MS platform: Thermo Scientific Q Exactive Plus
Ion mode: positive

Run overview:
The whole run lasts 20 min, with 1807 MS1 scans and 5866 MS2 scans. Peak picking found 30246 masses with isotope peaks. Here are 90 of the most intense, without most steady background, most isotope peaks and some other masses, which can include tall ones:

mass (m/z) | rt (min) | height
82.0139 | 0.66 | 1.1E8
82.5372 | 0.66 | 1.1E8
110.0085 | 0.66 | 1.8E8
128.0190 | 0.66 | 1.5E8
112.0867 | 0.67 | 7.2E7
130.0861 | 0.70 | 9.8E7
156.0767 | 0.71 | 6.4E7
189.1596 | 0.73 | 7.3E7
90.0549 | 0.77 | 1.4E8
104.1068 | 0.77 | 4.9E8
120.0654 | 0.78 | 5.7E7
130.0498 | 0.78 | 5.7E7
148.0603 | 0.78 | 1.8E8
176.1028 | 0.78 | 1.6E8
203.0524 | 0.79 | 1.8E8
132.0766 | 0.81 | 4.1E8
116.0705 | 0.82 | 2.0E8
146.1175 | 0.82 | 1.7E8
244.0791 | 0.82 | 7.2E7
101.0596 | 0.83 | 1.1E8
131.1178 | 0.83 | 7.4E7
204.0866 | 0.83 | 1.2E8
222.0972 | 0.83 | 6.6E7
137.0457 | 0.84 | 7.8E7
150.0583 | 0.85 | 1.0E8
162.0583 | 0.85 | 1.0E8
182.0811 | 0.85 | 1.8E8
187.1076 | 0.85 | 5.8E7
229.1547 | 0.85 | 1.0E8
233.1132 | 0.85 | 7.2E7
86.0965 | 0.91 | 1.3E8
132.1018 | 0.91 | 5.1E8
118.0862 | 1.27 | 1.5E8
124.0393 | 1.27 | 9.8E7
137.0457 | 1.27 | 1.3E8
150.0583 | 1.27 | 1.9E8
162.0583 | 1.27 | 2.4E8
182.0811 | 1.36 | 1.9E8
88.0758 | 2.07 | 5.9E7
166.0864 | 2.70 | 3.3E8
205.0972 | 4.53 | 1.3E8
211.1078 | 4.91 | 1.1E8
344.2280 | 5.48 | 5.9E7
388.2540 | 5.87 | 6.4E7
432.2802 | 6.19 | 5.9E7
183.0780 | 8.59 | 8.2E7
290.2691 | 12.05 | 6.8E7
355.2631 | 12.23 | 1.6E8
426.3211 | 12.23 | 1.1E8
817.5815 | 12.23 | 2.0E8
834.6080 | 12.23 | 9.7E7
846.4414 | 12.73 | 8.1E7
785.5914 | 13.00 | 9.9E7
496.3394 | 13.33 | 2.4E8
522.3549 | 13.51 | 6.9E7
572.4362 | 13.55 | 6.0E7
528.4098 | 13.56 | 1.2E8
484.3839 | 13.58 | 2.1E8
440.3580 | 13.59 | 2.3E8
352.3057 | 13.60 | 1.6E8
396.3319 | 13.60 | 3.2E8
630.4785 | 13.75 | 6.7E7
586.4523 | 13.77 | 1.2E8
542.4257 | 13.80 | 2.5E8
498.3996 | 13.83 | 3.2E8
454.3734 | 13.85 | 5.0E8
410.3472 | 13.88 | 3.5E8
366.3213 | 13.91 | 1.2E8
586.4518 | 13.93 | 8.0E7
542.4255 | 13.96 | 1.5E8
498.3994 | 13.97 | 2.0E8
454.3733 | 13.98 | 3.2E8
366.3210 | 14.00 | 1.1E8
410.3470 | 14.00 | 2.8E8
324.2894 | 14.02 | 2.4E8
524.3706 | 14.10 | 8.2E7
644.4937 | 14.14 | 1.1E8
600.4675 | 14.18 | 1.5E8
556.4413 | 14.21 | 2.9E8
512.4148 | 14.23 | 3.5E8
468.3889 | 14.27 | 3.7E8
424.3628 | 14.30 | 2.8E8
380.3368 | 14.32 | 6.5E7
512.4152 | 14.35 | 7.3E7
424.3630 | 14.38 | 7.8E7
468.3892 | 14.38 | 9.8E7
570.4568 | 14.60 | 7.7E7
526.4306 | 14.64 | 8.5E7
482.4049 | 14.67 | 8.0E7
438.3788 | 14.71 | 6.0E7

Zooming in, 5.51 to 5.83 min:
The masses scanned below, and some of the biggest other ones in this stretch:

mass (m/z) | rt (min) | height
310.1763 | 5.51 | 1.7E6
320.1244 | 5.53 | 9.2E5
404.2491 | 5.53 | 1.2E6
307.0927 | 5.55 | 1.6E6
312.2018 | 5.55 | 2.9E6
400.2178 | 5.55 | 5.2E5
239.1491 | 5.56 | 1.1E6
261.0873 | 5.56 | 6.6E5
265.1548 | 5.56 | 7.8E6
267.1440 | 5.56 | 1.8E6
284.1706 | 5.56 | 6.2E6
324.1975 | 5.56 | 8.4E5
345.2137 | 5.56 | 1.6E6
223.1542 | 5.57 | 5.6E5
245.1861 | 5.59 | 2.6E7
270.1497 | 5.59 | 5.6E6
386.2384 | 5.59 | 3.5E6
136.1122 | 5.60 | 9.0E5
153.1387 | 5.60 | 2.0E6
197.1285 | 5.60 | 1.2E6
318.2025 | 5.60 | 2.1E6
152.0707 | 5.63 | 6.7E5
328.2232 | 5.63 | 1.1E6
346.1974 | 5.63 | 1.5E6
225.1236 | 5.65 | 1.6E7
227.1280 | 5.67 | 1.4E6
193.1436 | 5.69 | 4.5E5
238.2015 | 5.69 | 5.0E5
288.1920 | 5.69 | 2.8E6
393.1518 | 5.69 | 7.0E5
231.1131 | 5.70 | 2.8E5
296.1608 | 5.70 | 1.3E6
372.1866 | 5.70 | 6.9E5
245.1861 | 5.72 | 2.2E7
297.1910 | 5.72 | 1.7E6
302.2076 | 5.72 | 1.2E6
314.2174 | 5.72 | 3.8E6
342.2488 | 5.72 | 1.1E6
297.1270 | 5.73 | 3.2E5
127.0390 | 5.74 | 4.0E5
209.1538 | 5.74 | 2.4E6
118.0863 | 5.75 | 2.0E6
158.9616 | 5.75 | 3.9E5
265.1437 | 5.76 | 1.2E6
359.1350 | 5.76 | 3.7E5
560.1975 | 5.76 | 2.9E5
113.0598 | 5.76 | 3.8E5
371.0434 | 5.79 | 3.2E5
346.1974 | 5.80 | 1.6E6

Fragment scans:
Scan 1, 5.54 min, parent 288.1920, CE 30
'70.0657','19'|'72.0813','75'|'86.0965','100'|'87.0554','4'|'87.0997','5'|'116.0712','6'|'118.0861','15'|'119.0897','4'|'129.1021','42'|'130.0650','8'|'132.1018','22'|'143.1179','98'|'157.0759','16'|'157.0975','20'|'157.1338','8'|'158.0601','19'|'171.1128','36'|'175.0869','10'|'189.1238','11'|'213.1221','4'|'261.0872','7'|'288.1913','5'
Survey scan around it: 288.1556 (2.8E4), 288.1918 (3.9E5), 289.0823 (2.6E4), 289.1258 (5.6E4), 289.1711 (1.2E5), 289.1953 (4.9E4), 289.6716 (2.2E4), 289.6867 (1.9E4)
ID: C13H26N3O4+; most likely C13H25N3O4 as [M+H]+. No structure assigned.
Ranked candidates for C13H25N3O4 [M+H]+: Gly-Ile-Val, CCC(C)C(NC(=O)CN)C(=O)NC(C(=O)O)C(C)C (0.23); Gly-Leu-Val, CC(C)CC(NC(=O)CN)C(=O)NC(C(=O)O)C(C)C (0.07); none of these (0.70)
Fragment ions: 70.0657: C4H8N+; 72.0813: C4H10N+; 86.0965: C5H12N+; 87.0554: C3H7N2O+; 116.0712: C5H10NO2+ loss of C8H16N2O2; 118.0861: C5H12NO2+ loss of C8H14N2O2; 129.1021: C6H13N2O+ loss of C7H13NO3; 130.0650: C9H8N+; 132.1018: C6H14NO2+ loss of C7H12N2O2; 143.1179: C7H15N2O+ loss of C6H11NO3; 157.0759: C10H9N2+; 157.0975: C7H13N2O2+ loss of C6H13NO2; 157.1338: C8H17N2O+ loss of C5H9NO3; 158.0601: C10H8NO+; 171.1128: C8H15N2O2+ loss of C5H11NO2; 175.0869: C10H11N2O+; 189.1238: C8H17N2O3+ loss of C5H9NO; 288.1913: precursor

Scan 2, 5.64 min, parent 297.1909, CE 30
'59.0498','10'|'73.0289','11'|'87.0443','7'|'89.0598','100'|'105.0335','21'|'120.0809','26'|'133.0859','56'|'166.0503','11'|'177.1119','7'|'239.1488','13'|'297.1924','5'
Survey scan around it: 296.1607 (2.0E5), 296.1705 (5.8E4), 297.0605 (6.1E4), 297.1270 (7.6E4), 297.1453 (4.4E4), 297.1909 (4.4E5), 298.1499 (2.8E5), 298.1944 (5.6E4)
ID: Ranked ion formulas (unconfirmed): C13H29O7+, score 0.72. Top candidate: [M+H]+ of C13H28O7. If C13H29O7+: peaks explained: 239.1488 C10H23O6+, 177.1119 C8H17O4+, 105.0335 C7H5O+, 89.0598 C4H9O2+, 87.0443 C4H7O2+, 73.0289 C3H5O2+, 59.0498 C3H7O+. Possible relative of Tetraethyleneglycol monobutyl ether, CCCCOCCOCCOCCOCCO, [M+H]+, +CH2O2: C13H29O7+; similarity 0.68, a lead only.

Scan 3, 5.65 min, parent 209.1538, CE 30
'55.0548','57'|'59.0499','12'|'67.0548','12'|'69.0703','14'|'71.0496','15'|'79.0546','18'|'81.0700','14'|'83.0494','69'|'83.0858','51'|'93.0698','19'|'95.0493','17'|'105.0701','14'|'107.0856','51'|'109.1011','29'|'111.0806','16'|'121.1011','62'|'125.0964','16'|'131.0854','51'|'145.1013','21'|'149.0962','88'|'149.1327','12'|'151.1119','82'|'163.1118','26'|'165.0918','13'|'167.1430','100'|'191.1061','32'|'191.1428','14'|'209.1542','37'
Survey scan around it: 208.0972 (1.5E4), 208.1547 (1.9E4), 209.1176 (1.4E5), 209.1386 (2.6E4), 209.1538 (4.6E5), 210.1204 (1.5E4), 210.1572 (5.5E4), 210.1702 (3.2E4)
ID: Composition C13H21O2+; not identified further.
Fragment ions: 55.0548: C4H7+ loss of C9H14O2; 59.0499: C3H7O+ loss of C10H14O; 67.0548: C5H7+ loss of C8H14O2; 69.0703: C5H9+ loss of C8H12O2; 71.0496: C4H7O+ loss of C9H14O; 79.0546: C6H7+ loss of C7H14O2; 81.0700: C6H9+ loss of C7H12O2; 83.0494: C5H7O+ loss of C8H14O; 83.0858: C6H11+ loss of C7H10O2; 93.0698: C7H9+ loss of C6H12O2; 95.0493: C6H7O+ loss of C7H14O; 105.0701: C8H9+ loss of C5H12O2; 107.0856: C8H11+ loss of C5H10O2; 109.1011: C8H13+ loss of C5H8O2; 111.0806: C7H11O+ loss of C6H10O; 121.1011: C9H13+ loss of C4H8O2; 125.0964: C8H13O+ loss of C5H8O; 131.0854: C10H11+; 145.1013: C11H13+; 149.0962: C10H13O+ loss of C3H8O; 149.1327: C11H17+ loss of C2H4O2; 151.1119: C10H15O+ loss of C3H6O; 163.1118: C11H15O+ loss of C2H6O; 165.0918: C10H13O2+ loss of C3H8; 167.1430: C11H19O+ loss of C2H2O; 191.1428: C13H19O+ loss of H2O; 209.1542: precursor

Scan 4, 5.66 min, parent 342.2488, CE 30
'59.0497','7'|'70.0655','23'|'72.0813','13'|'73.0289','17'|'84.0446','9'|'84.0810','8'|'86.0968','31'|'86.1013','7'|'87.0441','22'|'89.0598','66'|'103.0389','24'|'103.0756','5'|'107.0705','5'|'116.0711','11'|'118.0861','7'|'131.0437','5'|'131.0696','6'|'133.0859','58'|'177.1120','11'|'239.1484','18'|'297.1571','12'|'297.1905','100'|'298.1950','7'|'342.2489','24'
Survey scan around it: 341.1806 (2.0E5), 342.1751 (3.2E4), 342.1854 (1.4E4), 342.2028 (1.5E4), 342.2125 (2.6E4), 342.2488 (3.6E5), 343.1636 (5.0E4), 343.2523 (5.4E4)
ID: Ion formula probably C15H36NO7+. This spectrum alone may not be enough to confirm it.
Fragment ions: 59.0497: C3H7O+; 73.0289: C3H5O2+; 87.0441: C4H7O2+; 89.0598: C4H9O2+; 103.0389: C4H7O3+; 103.0756: C5H11O2+; 107.0705: C4H11O3+; 131.0696: C6H11O3+; 177.1120: C8H17O4+; 239.1484: C10H23O6+ loss of C5H13NO; 297.1905: C13H29O7+ loss of C2H7N; 342.2489: precursor

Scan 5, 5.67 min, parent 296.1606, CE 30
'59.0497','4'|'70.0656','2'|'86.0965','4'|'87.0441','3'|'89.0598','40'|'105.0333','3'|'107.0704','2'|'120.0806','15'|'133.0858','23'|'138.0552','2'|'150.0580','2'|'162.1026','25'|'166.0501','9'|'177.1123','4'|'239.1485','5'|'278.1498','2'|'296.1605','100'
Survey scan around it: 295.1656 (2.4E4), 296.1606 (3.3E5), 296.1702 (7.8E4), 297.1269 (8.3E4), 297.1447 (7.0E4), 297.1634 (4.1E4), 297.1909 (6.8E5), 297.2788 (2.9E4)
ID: Ion formula probably C14H22N3O4+.
Fragment ions: 59.0497: C3H7O+; 70.0656: C4H8N+; 86.0965: C5H12N+; 87.0441: C4H7O2+; 105.0333: C7H5O+ loss of C7H17N3O3; 107.0704: C4H11O3+ loss of C10H11N3O; 120.0806: C8H10N+ loss of C6H12N2O4; 138.0552: C7H8NO2+ loss of C7H14N2O2; 162.1026: C9H12N3+ loss of C5H10O4; 166.0501: C8H8NO3+ loss of C6H14N2O; 278.1498: C14H20N3O3+ loss of H2O; 296.1605: precursor

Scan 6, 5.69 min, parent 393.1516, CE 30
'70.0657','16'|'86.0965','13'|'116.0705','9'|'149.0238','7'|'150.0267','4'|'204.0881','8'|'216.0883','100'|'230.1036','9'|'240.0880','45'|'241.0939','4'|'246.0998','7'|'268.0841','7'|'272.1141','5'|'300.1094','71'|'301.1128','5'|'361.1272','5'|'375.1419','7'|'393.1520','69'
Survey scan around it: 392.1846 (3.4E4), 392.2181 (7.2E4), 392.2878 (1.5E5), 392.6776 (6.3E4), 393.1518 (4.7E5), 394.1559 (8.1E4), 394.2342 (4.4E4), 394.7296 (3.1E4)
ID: Tentatively COC(=O)NC(C(=O)OC)C(O)Cc1c(C)nc2n(C)c3nc[nH]c3c(=O)n12 (C16H20N6O6, [M+H]+). Likely class: Carboxylic acids and derivatives.
Ranked candidates for C16H20N6O6 [M+H]+: COC(=O)NC(C(=O)OC)C(O)Cc1c(C)nc2n(C)c3nc[nH]c3c(=O)n12 (0.65); COC(=O)NC(CC(O)c1c(C)nc2n(C)c3nc[nH]c3c(=O)n12)C(=O)OC (in silico) (0.03); none of these (0.32)
Fragment ions: 70.0657: C4H8N+; 86.0965: C5H12N+; 116.0705: C5H10NO2+; 149.0238: C8H5O3+; 204.0881: C9H10N5O+ loss of C7H11NO5; 216.0883: C10H10N5O+ loss of C6H11NO5; 230.1036: C11H12N5O+ loss of C5H9NO5; 240.0880: C12H10N5O+ loss of C4H11NO5; 272.1141: C13H14N5O2+ loss of C3H7NO4; 300.1094: C14H14N5O3+ loss of C2H7NO3; 375.1419: C16H19N6O5+ loss of H2O; 393.1520: precursor

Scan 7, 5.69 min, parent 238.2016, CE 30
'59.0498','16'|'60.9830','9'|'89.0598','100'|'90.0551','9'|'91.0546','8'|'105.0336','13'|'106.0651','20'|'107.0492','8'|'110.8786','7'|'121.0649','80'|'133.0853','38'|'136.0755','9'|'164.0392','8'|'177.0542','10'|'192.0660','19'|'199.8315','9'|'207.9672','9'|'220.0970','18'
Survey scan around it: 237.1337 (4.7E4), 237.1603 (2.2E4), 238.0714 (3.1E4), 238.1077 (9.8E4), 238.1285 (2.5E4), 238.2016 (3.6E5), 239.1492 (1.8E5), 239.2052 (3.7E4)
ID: Ion formula probably C11H28NO4+. This spectrum alone may not be enough to confirm it.

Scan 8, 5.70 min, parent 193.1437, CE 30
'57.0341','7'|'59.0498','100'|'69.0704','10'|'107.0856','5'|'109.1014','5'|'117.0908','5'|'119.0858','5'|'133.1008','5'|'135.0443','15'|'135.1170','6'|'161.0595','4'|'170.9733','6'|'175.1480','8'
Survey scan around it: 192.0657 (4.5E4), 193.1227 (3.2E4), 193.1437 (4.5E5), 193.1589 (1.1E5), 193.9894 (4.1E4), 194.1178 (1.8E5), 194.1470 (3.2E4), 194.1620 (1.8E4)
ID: C9H21O4+; most likely C9H20O4 as [M+H]+. No structure assigned.
Ranked candidates for C9H20O4 [M+H]+: 2-[2-(2-hydroxypropoxy)propoxy]propan-1-ol, CC(O)COC(C)COC(C)CO (0.34); 3-[3-(3-hydroxypropoxy)propoxy]propan-1-ol, OCCCOCCCOCCCO (0.28); 1-[2-(2-hydroxypropoxy)propoxy]propan-2-ol, CC(O)COCC(C)OCC(C)O (0.05); none of these (0.33)
Fragment ions: 57.0341: C3H5O+; 59.0498: C3H7O+ loss of C6H14O3; 69.0704: C5H9+; 107.0856: C8H11+; 109.1014: C8H13+; 117.0908: C6H13O2+ loss of C3H8O2

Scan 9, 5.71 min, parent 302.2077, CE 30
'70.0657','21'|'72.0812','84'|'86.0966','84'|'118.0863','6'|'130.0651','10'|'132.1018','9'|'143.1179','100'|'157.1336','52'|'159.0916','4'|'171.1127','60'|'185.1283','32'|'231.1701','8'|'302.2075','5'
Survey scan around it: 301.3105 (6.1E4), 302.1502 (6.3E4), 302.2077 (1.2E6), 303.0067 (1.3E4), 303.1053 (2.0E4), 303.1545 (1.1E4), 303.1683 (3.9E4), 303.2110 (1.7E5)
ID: C14H28N3O4+; most likely C14H27N3O4 as [M+H]+. No structure assigned.
Ranked candidates for C14H27N3O4 [M+H]+: Ala-Val-Ile, CCC(C)C(NC(=O)C(NC(=O)C(C)N)C(C)C)C(=O)O (0.18); Ala-Val-Leu, CC(C)CC(NC(=O)C(NC(=O)C(C)N)C(C)C)C(=O)O (0.12); none of these (0.70)
Fragment ions: 70.0657: C4H8N+; 72.0812: C4H10N+; 86.0966: C5H12N+; 118.0863: C5H12NO2+ loss of C9H16N2O2; 130.0651: C9H8N+; 132.1018: C6H14NO2+ loss of C8H14N2O2; 143.1179: C7H15N2O+ loss of C7H13NO3; 157.1336: C8H17N2O+ loss of C6H11NO3; 159.0916: C10H11N2+; 171.1127: C8H15N2O2+ loss of C6H13NO2; 185.1283: C9H17N2O2+ loss of C5H11NO2; 231.1701: C11H23N2O3+ loss of C3H5NO; 302.2075: precursor

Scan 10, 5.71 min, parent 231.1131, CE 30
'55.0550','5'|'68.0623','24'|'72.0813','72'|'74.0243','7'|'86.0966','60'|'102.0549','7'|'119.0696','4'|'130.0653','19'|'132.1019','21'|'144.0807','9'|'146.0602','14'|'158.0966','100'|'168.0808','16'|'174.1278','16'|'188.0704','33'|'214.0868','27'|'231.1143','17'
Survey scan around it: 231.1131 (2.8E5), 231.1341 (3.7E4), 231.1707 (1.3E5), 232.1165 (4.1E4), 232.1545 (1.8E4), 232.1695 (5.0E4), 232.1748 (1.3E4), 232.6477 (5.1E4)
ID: Tetrahydroharman-3-carboxylic acid, CC1NC(C(=O)O)Cc2c1[nH]c1ccccc21 or a close isomer (C13H14N2O2, [M+H]+).
Ranked candidates for C13H14N2O2 [M+H]+: Tetrahydroharman-3-carboxylic acid, CC1NC(C(=O)O)Cc2c1[nH]c1ccccc21 (0.37); CC1c2c([nH]c3ccccc23)CNC1C(=O)O (0.04); none of these (0.59)
Fragment ions: 55.0550: C4H7+ loss of C9H8N2O2; 72.0813: C4H10N+ loss of C9H5NO2; 74.0243: C2H4NO2+ loss of C11H11N; 102.0549: C4H8NO2+ loss of C9H7N; 130.0653: C9H8N+ loss of C4H7NO2; 144.0807: C10H10N+ loss of C3H5NO2; 146.0602: C9H8NO+ loss of C4H7NO; 158.0966: C11H12N+ loss of C2H3NO2; 168.0808: C12H10N+ loss of CH5NO2; 188.0704: C11H10NO2+ loss of C2H5N; 214.0868: C13H12NO2+ loss of NH3; 231.1143: precursor

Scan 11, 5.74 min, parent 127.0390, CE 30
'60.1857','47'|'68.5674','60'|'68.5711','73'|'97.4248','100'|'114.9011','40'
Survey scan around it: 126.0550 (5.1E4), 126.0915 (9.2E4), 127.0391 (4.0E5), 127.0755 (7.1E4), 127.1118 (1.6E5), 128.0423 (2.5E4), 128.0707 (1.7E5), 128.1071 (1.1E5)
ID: Ion formula probably C6H7O3+. May be an in-source fragment. Some main peaks are unassigned, so the spectrum may be mixed.

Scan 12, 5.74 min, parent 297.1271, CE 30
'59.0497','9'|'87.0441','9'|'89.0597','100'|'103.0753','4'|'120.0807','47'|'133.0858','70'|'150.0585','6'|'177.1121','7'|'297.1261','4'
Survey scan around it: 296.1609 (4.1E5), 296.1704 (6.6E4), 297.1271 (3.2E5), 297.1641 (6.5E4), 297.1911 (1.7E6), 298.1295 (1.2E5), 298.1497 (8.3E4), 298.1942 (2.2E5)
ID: Fragments with one fitting formula: 120.0807 C8H10N+, 89.0597 C4H9O2+, 87.0441 C4H7O2+, 59.0497 C3H7O+. Commonly read as 120.0807 (phenylalanine immonium), 89.0597 (polyethylene glycol unit), though other structures fit. The spectrum may be mixed.

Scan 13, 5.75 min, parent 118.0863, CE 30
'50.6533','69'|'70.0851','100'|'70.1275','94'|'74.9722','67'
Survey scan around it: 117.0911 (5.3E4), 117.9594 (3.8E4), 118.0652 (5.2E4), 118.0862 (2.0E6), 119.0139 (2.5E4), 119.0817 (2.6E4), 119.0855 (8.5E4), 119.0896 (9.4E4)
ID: Ion formula probably C5H12NO2+. This scan alone may not settle the call. Some main peaks are unassigned, so the spectrum may be mixed.

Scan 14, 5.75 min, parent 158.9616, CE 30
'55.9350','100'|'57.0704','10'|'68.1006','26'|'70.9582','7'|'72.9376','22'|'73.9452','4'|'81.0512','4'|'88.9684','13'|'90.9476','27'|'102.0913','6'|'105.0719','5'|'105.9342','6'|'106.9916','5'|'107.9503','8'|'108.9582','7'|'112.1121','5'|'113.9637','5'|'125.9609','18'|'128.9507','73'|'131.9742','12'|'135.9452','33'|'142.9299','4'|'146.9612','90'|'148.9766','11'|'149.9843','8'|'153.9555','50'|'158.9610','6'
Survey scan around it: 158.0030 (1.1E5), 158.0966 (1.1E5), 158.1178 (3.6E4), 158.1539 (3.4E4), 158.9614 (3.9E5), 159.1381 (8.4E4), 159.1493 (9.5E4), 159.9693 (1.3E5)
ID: Likely salt cluster ion.

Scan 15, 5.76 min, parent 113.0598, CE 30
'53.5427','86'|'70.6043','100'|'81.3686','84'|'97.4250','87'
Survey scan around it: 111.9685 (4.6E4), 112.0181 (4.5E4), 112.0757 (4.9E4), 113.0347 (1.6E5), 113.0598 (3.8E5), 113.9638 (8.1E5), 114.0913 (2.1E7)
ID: Ion formula probably C6H9O2+. This scan alone may not settle the call. Some main peaks are unassigned, so the spectrum may be mixed.

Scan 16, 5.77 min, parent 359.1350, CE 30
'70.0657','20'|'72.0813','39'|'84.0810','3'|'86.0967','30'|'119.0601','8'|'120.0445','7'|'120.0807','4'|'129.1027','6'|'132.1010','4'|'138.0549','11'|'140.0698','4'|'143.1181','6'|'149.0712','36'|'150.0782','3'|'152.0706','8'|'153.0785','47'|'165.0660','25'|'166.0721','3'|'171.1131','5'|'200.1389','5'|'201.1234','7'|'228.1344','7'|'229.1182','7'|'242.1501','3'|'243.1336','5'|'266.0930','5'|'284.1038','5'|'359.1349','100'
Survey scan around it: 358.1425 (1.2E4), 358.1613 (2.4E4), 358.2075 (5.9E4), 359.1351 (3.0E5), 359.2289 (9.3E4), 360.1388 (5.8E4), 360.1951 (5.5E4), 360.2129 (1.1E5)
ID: [M+H-H2O]+ of C17H20N4O6; a weak lead is Riboflavin, Cc1cc2nc3c(=O)[nH]c(=O)nc-3n(CC(O)C(O)C(O)CO)c2cc1C or something close to it. This ion alone may not settle the call.
Fragment ions: 70.0657: C4H8N+; 72.0813: C4H10N+; 84.0810: C5H10N+; 86.0967: C5H12N+; 119.0601: C7H7N2+; 120.0445: C7H6NO+; 120.0807: C8H10N+; 129.1027: C6H13N2O+; 138.0549: C7H8NO2+; 140.0698: C7H10NO2+; 149.0712: C8H9N2O+; 152.0706: C8H10NO2+; 153.0785: C8H11NO2+•; 165.0660: C8H9N2O2+ loss of C9H10N2O3; 266.0930: C15H12N3O2+ loss of C2H7NO3; 284.1038: C15H14N3O3+ loss of C2H5NO2; 359.1349: precursor

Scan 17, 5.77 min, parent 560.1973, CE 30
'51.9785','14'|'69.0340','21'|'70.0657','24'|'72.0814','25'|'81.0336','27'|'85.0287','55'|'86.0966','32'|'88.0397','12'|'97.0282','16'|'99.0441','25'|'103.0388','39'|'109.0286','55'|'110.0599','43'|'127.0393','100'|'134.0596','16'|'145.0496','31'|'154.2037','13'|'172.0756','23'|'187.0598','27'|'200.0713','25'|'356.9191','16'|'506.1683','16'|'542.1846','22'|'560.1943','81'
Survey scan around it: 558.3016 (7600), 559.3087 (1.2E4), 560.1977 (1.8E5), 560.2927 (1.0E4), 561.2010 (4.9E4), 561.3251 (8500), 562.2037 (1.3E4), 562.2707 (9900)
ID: Ion formula probably C24H34NO14+.
Fragment ions: 69.0340: C4H5O+; 70.0657: C4H8N+; 72.0814: C4H10N+; 81.0336: C5H5O+; 85.0287: C4H5O2+; 86.0966: C5H12N+; 88.0397: C3H6NO2+; 97.0282: C5H5O2+; 99.0441: C5H7O2+; 103.0388: C4H7O3+; 109.0286: C6H5O2+; 110.0599: C6H8NO+; 127.0393: C6H7O3+; 134.0596: C8H8NO+; 145.0496: C6H9O4+; 172.0756: C11H10NO+; 187.0598: C8H11O5+; 200.0713: C12H10NO2+; 560.1943: precursor

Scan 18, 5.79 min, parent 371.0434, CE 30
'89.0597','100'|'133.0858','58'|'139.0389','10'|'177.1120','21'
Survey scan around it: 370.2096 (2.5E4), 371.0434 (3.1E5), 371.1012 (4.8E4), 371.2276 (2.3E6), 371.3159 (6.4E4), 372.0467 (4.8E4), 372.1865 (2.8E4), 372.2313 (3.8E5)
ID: C15H15O9S+; most likely C15H14O9S as [M+H]+. No structure assigned. This scan alone may not settle the call. The spectrum may be mixed.
Fragment ions: 89.0597: C4H9O2+; 139.0389: C7H7O3+

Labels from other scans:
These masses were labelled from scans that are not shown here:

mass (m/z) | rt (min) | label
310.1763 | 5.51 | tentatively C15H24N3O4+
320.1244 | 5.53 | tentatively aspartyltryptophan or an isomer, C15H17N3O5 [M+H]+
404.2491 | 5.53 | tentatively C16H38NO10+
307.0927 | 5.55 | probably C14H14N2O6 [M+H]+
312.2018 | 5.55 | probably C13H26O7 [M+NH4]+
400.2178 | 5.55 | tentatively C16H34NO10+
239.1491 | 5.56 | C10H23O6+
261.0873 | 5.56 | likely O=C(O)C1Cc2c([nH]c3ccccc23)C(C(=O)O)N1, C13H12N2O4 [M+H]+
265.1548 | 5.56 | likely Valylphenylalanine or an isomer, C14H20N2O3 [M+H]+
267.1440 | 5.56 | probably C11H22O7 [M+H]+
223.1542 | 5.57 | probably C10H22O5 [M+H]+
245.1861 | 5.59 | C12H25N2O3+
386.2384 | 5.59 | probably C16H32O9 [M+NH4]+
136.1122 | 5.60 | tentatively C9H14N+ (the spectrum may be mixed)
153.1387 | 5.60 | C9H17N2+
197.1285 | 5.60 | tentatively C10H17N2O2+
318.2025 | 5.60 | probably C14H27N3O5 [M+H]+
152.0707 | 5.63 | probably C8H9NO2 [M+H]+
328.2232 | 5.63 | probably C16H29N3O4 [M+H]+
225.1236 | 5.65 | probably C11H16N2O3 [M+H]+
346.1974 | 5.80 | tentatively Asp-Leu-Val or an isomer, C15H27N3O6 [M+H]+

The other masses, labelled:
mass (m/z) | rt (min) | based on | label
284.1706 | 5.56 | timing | probably [M+NH4]+ of the molecule that gives 267.1440 (C11H22O7)
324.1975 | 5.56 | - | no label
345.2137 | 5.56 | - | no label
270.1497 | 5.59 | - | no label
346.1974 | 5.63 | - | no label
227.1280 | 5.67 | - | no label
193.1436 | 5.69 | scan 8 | probably C9H20O4 [M+H]+
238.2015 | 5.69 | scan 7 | tentatively C11H28NO4+
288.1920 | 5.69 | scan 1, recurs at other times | probably C13H25N3O4 [M+H]+ (perhaps background, or a peak's tail)
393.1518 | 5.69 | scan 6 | tentatively COC(=O)NC(C(=O)OC)C(O)Cc1c(C)nc2n(C)c3nc[nH]c3c(=O)n12, C16H20N6O6 [M+H]+
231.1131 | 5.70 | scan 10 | Tetrahydroharman-3-carboxylic acid or an isomer, C13H14N2O2 [M+H]+
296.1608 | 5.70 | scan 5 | tentatively C14H22N3O4+
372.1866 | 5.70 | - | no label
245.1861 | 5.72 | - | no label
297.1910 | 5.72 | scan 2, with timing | probably an in-source fragment of the molecule that gives 342.2488 (tentatively C15H36NO7+)
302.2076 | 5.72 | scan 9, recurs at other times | probably C14H27N3O4 [M+H]+ (perhaps background, or a peak's tail)
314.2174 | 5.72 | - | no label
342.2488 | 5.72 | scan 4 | tentatively C15H36NO7+
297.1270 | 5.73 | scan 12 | no label
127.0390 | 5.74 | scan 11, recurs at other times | tentatively C6H7O3+ (the spectrum may be mixed) (perhaps background, or a peak's tail)
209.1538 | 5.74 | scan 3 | C13H21O2+
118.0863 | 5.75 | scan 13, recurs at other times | tentatively C5H12NO2+ (the spectrum may be mixed) (perhaps background, or a peak's tail)
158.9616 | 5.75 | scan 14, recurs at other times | probably a salt cluster ion (perhaps background, or a peak's tail)
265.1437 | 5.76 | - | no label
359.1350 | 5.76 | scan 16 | tentatively Riboflavin or an isomer, C17H20N4O6 [M+H-H2O]+
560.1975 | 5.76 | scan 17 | tentatively C24H34NO14+
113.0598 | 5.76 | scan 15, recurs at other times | tentatively C6H9O2+ (the spectrum may be mixed) (perhaps background, or a peak's tail)
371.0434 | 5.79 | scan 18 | probably C15H14O9S [M+H]+ (the spectrum may be mixed)

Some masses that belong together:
- At 5.56 min, 2 masses probably come from one molecule, C11H22O7: 267.1440 [M+H]+ and 284.1706 [M+NH4]+.